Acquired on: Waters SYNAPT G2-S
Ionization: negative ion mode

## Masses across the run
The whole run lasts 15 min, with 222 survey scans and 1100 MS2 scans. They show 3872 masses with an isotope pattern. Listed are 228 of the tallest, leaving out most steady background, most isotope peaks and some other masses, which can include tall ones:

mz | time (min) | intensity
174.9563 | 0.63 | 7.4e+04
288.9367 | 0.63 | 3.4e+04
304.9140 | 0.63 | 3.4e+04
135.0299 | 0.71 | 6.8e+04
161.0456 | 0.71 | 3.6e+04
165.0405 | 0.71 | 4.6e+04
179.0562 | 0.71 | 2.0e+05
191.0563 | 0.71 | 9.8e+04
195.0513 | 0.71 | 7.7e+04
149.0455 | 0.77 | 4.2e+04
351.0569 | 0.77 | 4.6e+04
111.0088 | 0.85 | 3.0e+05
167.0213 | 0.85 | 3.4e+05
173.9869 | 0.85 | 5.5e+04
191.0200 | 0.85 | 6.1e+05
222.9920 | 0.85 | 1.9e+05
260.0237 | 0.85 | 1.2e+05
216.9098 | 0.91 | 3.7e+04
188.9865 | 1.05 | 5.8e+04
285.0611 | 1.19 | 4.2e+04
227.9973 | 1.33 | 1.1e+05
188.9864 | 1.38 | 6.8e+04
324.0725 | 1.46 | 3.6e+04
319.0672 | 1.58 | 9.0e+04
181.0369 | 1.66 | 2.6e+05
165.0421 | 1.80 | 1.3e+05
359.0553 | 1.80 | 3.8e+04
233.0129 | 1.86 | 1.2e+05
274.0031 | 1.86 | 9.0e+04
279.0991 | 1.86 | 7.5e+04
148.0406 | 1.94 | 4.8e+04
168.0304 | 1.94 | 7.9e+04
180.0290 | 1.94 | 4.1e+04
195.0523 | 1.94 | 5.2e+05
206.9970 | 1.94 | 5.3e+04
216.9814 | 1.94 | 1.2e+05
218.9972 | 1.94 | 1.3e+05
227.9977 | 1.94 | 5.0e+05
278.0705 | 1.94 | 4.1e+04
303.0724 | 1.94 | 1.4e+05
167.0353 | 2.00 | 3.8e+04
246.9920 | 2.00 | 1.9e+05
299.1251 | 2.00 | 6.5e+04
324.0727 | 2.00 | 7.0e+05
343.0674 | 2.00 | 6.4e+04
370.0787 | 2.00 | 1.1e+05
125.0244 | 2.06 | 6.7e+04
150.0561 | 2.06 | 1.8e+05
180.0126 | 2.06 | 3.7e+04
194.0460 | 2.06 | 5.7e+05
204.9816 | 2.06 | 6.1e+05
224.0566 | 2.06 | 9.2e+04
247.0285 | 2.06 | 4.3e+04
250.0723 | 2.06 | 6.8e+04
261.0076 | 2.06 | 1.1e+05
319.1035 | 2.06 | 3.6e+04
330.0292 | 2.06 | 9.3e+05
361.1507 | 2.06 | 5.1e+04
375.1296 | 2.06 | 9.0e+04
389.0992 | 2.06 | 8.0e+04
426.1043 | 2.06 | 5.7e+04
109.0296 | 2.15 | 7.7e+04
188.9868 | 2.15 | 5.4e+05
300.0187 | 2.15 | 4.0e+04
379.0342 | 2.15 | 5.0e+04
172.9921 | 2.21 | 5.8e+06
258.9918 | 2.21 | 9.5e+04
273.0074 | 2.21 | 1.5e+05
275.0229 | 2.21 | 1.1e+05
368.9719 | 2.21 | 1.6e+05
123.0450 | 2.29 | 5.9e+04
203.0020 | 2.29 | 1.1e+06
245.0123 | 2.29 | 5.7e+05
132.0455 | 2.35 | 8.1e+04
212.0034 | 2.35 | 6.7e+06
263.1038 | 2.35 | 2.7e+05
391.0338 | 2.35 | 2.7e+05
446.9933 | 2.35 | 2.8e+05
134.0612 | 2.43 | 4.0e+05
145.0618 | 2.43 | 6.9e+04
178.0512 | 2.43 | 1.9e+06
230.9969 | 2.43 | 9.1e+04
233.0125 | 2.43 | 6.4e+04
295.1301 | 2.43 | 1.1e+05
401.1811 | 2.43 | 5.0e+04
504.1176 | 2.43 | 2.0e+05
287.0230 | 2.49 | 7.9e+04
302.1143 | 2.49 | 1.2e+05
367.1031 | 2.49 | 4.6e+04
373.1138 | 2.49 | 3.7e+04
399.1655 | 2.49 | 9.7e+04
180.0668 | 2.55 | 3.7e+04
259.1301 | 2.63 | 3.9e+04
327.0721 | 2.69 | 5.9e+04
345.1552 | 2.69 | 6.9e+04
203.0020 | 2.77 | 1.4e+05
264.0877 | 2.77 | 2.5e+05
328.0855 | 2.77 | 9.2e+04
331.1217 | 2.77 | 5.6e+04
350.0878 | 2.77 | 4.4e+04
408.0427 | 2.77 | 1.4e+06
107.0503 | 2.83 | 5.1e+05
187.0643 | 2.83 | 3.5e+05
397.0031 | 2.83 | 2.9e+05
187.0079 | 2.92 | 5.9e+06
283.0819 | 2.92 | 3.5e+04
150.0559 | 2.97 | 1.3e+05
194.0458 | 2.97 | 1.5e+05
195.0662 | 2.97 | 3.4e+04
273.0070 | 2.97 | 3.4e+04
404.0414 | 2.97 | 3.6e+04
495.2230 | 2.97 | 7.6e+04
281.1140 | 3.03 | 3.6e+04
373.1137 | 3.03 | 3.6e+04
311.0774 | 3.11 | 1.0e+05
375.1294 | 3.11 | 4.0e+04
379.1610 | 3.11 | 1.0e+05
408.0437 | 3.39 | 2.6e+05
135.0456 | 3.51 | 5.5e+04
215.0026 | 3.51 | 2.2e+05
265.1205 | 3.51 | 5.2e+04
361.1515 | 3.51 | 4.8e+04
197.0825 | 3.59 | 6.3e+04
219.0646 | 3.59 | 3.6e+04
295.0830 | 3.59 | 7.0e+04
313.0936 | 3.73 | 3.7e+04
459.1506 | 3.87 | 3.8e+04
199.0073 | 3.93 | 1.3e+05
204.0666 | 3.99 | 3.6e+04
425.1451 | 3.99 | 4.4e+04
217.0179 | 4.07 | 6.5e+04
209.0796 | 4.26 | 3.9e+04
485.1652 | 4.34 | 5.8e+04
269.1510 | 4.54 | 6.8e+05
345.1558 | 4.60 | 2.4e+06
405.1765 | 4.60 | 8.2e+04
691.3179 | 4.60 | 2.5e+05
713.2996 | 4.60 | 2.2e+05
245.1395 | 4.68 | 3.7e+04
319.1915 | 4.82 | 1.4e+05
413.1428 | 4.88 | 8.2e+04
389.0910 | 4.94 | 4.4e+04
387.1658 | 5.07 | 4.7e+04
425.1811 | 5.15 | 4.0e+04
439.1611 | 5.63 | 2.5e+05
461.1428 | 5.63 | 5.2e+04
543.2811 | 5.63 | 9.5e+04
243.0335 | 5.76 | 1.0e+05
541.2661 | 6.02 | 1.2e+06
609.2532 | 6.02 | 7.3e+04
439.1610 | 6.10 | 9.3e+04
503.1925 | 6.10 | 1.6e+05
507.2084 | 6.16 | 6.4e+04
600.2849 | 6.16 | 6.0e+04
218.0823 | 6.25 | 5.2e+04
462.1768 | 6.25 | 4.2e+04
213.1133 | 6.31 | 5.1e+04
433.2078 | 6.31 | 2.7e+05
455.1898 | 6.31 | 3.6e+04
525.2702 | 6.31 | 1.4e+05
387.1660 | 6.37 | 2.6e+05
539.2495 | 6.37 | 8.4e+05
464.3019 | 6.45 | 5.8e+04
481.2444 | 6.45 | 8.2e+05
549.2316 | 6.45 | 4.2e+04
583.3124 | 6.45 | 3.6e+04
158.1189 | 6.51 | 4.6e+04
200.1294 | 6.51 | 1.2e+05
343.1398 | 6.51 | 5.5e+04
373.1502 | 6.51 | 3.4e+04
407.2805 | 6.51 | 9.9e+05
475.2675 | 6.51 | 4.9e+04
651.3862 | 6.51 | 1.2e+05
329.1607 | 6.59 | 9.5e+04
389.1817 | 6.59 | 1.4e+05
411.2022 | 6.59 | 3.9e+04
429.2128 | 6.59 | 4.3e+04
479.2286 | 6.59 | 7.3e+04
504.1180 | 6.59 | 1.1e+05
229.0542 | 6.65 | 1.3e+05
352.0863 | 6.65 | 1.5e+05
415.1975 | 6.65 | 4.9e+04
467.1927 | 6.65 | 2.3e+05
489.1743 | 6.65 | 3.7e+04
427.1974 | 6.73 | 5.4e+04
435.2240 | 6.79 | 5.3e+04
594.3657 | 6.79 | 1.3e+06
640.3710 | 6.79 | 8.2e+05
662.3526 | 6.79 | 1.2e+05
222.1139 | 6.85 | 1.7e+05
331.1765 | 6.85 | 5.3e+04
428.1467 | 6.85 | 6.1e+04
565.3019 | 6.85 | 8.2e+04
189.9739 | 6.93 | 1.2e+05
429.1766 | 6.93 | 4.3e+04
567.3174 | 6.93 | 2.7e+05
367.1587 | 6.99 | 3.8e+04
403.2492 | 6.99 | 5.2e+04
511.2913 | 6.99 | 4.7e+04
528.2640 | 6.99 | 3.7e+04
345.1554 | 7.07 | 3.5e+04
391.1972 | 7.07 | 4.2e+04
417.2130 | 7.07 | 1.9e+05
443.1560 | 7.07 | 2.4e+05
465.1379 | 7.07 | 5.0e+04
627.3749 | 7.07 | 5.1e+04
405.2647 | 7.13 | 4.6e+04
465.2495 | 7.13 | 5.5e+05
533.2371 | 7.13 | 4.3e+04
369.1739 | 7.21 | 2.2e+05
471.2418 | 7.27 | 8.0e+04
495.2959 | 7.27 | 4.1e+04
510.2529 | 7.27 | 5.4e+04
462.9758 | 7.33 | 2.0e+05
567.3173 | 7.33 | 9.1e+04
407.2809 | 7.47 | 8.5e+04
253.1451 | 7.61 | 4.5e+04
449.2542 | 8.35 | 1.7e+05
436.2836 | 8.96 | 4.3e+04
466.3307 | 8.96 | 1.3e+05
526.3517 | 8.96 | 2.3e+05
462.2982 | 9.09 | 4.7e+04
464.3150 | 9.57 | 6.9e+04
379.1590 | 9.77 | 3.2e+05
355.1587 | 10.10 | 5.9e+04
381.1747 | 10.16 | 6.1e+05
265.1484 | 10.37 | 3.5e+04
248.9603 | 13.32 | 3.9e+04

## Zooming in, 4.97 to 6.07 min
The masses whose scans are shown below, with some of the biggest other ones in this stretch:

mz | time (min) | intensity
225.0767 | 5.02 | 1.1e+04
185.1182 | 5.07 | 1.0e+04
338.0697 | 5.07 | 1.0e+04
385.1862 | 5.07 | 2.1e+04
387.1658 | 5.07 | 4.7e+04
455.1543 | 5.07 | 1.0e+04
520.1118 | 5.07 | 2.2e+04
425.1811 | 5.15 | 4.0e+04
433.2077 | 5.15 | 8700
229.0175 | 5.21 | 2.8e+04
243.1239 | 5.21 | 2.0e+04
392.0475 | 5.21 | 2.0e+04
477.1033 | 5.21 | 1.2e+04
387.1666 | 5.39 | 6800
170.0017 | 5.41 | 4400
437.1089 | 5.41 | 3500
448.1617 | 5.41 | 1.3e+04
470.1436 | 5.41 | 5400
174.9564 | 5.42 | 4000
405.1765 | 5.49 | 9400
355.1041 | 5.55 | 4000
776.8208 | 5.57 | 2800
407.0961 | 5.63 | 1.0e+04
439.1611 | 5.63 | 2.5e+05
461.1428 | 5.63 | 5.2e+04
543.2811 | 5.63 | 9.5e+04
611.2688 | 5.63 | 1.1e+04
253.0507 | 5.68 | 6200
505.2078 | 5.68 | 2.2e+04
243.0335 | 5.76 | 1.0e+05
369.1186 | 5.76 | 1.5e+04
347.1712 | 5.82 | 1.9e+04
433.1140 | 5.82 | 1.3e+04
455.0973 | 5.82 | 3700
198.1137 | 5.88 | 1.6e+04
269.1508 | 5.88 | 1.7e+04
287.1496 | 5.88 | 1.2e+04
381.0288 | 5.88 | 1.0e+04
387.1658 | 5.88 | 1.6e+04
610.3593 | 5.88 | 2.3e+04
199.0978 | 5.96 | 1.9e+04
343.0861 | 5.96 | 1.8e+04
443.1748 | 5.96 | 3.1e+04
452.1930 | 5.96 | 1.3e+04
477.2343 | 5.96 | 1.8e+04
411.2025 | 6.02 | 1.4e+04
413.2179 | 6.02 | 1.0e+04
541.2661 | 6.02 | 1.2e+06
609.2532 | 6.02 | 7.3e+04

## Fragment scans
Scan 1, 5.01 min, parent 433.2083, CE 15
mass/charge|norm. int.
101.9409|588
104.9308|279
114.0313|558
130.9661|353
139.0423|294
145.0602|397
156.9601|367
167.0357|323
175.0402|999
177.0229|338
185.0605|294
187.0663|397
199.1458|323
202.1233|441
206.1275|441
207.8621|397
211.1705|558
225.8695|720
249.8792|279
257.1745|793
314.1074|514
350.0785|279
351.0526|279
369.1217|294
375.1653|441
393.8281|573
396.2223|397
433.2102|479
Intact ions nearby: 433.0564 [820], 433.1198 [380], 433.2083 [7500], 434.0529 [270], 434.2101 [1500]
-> Neutral losses: C6H8O6 to 257.1745.

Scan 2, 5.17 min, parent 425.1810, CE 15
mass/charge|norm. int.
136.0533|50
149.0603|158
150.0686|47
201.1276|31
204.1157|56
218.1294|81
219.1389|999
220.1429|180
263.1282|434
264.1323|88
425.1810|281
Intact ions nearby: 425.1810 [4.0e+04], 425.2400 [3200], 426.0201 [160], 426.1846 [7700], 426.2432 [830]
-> Ion C21H29O9-, likely [M-H]- of C21H30O9; structure open.
Structure candidates for C21H30O9 [M-H]-, most likely first: gamma-CEHC Glc, Cc1c(OC2OC(CO)C(O)C(O)C2O)cc2c(c1C)OC(C)(CCC(=O)O)CC2: 0.44; other: 0.56
Assigned peaks: 149.0603: C9H9O2-; 219.1389: C14H19O2-; 263.1282: C15H19O4-; 425.1810: C21H29O9- precursor

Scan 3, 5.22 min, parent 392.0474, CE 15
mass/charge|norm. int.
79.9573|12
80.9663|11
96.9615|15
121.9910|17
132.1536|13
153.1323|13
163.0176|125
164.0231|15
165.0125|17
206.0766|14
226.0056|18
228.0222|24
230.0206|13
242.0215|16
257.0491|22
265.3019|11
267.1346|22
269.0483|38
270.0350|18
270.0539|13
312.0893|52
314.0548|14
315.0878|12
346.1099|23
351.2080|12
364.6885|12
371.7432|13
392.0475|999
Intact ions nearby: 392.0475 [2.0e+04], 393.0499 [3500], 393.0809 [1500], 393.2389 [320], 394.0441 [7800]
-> Ranked ion formulas (unconfirmed): C17H15ClN3O4S- 0.31. Neutral losses: SO3 to 312.0893.

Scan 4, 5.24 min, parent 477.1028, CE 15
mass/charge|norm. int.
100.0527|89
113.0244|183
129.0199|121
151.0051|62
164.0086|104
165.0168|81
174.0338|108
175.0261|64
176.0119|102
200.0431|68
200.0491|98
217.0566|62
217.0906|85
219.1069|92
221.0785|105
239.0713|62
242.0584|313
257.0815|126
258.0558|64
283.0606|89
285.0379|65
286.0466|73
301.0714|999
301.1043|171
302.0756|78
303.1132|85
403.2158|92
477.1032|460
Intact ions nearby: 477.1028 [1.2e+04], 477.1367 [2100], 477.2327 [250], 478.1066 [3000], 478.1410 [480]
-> Ion C22H21O12-, likely [M-H]- of C22H22O12; structure open.
Structure candidates for C22H22O12 [M-H]-, most likely first: Hesperetin 7-O-glucuronide, COc1ccc(C2CC(=O)c3c(O)cc(OC4OC(C(=O)O)C(O)C(O)C4O)cc3O2)cc1O: 0.19; Hesperetin 3'-O-glucuronide, COc1ccc(C2CC(=O)c3c(O)cc(O)cc3O2)cc1OC1OC(C(=O)O)C(O)C(O)C1O: 0.07; COc1c(OC2OC(C(=O)O)C(O)C(O)C2O)cc(O)c2c1OC(c1ccc(O)cc1)CC2=O: 0.04; Hesperetin 5-glucuronide, COc1ccc(C2CC(=O)c3c(cc(O)cc3OC3OC(C(=O)O)C(O)C(O)C3O)O2)cc1O: 0.03; other: 0.67
Assigned peaks: 113.0244: C5H5O3-; 129.0199: C5H5O4-; 175.0261: C6H7O6-; 239.0713: C15H11O3-; 257.0815: C15H13O4-; 283.0606: C16H11O5-; 301.0714: C16H13O6-; 477.1032: C22H21O12- precursor

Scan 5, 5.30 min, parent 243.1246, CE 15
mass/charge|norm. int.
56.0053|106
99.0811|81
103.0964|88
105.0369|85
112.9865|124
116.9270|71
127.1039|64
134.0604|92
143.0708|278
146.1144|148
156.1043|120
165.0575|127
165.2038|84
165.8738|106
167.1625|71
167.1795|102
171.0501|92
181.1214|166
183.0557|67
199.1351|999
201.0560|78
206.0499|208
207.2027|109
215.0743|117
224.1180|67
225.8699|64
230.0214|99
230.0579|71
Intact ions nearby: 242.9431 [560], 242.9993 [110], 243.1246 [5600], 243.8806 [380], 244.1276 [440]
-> Composition C12H19O5-; not identified further. This scan alone may not settle the call. Some main peaks are unassigned, so the spectrum may be mixed.

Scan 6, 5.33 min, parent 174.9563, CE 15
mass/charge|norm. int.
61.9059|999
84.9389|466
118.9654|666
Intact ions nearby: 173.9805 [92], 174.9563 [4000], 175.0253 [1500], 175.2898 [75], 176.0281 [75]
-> Tentative composition CH5O6P2-. Some main peaks are unassigned, so the spectrum may be mixed.

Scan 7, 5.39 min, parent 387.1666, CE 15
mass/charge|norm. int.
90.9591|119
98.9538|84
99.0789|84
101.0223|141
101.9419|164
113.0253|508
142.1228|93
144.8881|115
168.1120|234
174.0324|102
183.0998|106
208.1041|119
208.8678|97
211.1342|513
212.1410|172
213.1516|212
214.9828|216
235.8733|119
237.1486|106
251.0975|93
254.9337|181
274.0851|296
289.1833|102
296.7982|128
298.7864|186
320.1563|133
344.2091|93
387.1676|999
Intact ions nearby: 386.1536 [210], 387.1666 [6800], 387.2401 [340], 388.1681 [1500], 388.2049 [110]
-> Tentative composition C16H26F3O7-. This ion alone may not settle the call.
Assigned peaks: 213.1516: C12H21O3-; 214.9828: C5H2F3O6-; 289.1833: C15H26FO4- loss of CF2O3; 387.1676: C16H26F3O7- precursor

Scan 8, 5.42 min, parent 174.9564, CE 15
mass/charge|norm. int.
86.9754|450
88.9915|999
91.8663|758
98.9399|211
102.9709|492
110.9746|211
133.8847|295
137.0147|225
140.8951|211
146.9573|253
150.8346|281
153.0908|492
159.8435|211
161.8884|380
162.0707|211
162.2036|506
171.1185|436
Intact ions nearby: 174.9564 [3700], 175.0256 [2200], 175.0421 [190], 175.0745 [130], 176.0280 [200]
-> Composition CH5O6P2-; not identified further. This scan alone may not settle the call. Some main peaks are unassigned, so the spectrum may be mixed.

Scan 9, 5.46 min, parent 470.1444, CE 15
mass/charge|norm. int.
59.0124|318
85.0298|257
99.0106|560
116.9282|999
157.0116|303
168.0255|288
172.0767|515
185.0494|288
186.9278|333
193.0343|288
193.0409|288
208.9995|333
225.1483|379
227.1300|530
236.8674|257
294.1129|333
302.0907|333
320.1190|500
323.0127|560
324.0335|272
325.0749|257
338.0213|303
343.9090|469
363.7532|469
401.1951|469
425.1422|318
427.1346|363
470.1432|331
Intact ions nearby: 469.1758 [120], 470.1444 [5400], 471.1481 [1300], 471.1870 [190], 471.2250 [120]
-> Neutral losses: C6H8O6 to 294.1129.

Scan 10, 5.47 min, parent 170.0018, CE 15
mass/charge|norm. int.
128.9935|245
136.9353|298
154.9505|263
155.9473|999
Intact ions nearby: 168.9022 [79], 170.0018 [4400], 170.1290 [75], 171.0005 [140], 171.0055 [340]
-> Tentative composition C7H5ClNO2-. This scan alone may not settle the call. Some main peaks are unassigned, so the spectrum may be mixed.

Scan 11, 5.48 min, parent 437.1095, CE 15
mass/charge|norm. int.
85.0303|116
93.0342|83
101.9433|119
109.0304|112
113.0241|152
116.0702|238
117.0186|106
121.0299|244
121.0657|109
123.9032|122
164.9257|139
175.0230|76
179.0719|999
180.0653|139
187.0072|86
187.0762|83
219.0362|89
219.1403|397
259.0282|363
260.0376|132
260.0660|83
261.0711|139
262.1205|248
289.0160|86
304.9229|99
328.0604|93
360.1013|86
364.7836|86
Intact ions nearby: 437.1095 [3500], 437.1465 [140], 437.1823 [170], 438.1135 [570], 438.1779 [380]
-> Tentative composition C20H21O11-. This scan alone may not settle the call.
Assigned peaks: 85.0303: C4H5O2-; 93.0342: C6H5O-; 109.0304: C6H5O2-; 113.0241: C5H5O3-; 117.0186: C4H5O4-; 121.0299: C7H5O2-; 121.0657: C8H9O-; 179.0719: C10H11O3-; 187.0762: C12H11O2-

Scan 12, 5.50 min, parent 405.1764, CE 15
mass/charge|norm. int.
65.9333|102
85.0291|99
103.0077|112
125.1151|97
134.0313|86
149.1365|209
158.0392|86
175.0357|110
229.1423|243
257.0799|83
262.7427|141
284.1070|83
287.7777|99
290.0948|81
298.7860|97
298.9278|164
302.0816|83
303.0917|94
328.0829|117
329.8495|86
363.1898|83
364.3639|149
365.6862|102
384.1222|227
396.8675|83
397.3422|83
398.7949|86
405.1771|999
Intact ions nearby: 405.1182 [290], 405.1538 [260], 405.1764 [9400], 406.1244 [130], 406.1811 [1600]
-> Tentative composition C18H29O10-. Some main peaks are unassigned, so the spectrum may be mixed.

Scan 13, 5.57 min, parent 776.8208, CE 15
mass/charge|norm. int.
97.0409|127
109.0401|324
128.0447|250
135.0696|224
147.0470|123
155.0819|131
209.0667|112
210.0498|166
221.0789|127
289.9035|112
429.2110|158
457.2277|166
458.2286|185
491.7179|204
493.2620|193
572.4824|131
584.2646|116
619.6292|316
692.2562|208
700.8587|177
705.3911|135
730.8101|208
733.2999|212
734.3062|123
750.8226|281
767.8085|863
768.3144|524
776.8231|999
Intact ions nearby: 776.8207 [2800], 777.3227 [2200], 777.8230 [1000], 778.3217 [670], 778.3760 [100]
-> Unknown. The spectrum may be mixed.

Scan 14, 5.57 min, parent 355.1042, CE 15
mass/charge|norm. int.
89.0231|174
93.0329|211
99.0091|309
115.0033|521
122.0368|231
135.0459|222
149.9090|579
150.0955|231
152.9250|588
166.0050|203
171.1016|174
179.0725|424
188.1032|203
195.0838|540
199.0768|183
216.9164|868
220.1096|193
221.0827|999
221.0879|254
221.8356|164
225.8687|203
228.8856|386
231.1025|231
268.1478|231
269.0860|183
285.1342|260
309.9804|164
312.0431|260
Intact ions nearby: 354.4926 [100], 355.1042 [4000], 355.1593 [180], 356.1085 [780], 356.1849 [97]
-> Tentative composition C16H19O9-. This scan alone may not settle the call. Some main peaks are unassigned, so the spectrum may be mixed.

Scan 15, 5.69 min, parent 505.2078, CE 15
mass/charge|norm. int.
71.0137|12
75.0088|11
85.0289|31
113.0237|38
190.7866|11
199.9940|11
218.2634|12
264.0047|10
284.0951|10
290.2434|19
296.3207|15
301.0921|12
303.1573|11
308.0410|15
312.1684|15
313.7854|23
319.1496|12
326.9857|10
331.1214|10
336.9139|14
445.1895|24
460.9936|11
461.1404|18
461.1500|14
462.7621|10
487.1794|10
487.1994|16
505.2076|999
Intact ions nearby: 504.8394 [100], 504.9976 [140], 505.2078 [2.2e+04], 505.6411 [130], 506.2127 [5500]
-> Tentative composition C26H33O10-.

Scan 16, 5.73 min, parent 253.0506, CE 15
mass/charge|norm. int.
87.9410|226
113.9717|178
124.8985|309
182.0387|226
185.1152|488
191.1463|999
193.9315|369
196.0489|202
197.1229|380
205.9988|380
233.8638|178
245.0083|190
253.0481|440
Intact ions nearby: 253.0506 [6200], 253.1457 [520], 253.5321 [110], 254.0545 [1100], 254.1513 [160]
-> Composition C15H9O4-; not identified further. This scan alone may not settle the call. Some main peaks are unassigned, so the spectrum may be mixed.

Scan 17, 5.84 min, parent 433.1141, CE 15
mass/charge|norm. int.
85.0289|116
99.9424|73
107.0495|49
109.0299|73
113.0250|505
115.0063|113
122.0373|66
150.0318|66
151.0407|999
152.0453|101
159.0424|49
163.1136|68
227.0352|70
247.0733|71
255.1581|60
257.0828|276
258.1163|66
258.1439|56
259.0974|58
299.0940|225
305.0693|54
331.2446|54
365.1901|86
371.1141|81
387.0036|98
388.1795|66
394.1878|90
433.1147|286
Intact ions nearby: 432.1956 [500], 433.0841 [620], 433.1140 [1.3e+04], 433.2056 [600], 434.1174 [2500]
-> Ion C21H21O10-, likely [M-H]- of C21H22O10; structure open.
Structure candidates for C21H22O10 [M-H]-, most likely first: O=C(CCc1cccc(OC2OC(C(=O)O)C(O)C(O)C2O)c1)c1cc(O)ccc1O: 0.09; O=C(CCc1ccccc1O)c1cc(O)ccc1OC1OC(C(=O)O)C(O)C(O)C1O: 0.04; other: 0.87
Assigned peaks: 85.0289: C4H5O2-; 107.0495: C7H7O-; 109.0299: C6H5O2-; 113.0250: C5H5O3-; 151.0407: C8H7O3-; 163.1136: C11H15O-; 227.0352: C13H7O4-; 257.0828: C15H13O4-; 259.0974: C15H15O4-; 299.0940: C17H15O5-; 305.0693: C15H13O7-; 371.1141: C20H19O7- loss of CH2O3; 433.1147: C21H21O10- precursor

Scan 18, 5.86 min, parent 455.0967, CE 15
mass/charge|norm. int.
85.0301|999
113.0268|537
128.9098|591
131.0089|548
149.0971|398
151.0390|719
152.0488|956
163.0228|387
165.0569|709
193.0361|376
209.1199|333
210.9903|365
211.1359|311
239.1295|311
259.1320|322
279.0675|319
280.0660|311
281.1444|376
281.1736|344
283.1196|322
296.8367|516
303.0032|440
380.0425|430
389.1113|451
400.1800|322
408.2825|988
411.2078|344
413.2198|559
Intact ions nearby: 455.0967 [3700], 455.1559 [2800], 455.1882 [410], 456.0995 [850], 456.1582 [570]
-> Appears at about the same time as scan 17, and the two masses fit one molecule, C21H22O10, as [M-H]- there and [M+Na-2H]- here. The ion is then C21H20NaO10-.

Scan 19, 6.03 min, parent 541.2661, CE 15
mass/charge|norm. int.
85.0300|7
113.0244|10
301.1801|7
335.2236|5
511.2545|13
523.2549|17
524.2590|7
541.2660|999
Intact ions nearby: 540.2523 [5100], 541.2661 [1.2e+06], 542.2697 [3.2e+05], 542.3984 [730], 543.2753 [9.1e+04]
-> Tentative composition C27H41O11-. This scan alone may not settle the call.
Assigned peaks: 85.0300: C4H5O2-; 113.0244: C5H5O3-; 301.1801: C19H25O3-; 335.2236: C20H31O4-; 511.2545: C26H39O10- loss of CH2O; 523.2549: C27H39O10- loss of H2O; 541.2660: C27H41O11- precursor

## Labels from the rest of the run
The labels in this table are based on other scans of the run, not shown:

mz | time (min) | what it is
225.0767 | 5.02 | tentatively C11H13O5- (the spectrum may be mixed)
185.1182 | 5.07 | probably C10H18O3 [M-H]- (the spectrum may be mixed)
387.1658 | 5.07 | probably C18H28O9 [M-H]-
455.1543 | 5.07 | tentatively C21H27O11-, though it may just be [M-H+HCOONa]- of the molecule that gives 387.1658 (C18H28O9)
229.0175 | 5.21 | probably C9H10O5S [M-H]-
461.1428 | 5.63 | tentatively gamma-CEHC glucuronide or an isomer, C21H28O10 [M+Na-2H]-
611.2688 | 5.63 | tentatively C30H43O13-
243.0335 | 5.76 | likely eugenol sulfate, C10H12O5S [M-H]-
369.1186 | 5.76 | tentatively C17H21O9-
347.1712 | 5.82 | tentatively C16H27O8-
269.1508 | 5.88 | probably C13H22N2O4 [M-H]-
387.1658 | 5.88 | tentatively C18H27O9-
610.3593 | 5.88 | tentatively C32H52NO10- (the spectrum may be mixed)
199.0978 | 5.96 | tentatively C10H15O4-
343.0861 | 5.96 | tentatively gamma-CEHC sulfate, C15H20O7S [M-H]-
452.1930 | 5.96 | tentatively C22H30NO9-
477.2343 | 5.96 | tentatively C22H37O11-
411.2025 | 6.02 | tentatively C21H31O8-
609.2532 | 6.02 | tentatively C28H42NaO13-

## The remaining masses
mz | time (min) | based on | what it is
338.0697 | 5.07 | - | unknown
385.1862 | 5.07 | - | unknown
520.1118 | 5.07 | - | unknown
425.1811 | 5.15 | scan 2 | probably C21H30O9 [M-H]-
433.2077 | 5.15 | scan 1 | unknown
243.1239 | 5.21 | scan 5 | probably C12H19O5- (the spectrum may be mixed)
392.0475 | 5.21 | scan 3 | unknown
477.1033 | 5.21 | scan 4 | probably C22H22O12 [M-H]-
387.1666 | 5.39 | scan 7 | tentatively C16H26F3O7-
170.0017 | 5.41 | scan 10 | tentatively C7H5ClNO2- (the spectrum may be mixed)
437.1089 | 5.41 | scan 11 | tentatively C20H21O11-
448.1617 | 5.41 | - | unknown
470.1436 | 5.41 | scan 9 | unknown
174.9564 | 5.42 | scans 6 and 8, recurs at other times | tentatively CH5O6P2- (the spectrum may be mixed) (perhaps background, or a peak's tail)
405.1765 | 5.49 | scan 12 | tentatively C18H29O10- (the spectrum may be mixed)
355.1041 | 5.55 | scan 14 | tentatively C16H19O9- (the spectrum may be mixed)
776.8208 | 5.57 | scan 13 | unknown
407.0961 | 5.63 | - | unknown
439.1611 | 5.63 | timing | probably [M-H]- of the molecule that gives 461.1428 (tentatively gamma-CEHC glucuronide or an isomer)
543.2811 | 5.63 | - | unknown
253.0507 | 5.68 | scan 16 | probably C15H9O4- (the spectrum may be mixed)
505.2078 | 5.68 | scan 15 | tentatively C26H33O10-
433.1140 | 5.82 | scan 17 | probably C21H22O10 [M-H]-
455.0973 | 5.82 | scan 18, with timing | probably [M+Na-2H]- of the molecule that gives 433.1140 (C21H22O10)
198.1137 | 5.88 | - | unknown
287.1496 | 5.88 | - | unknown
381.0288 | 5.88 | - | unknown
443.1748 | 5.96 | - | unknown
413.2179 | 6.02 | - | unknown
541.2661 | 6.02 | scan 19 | tentatively C27H41O11-

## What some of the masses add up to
- At 5.63 min, 2 masses probably come from one molecule, tentatively gamma-CEHC glucuronide or an isomer (C21H28O10): 461.1428 [M+Na-2H]- and 439.1611 [M-H]-.
- At 5.82 min, 2 masses probably come from one molecule, C21H22O10: 433.1140 [M-H]- and 455.0973 [M+Na-2H]-.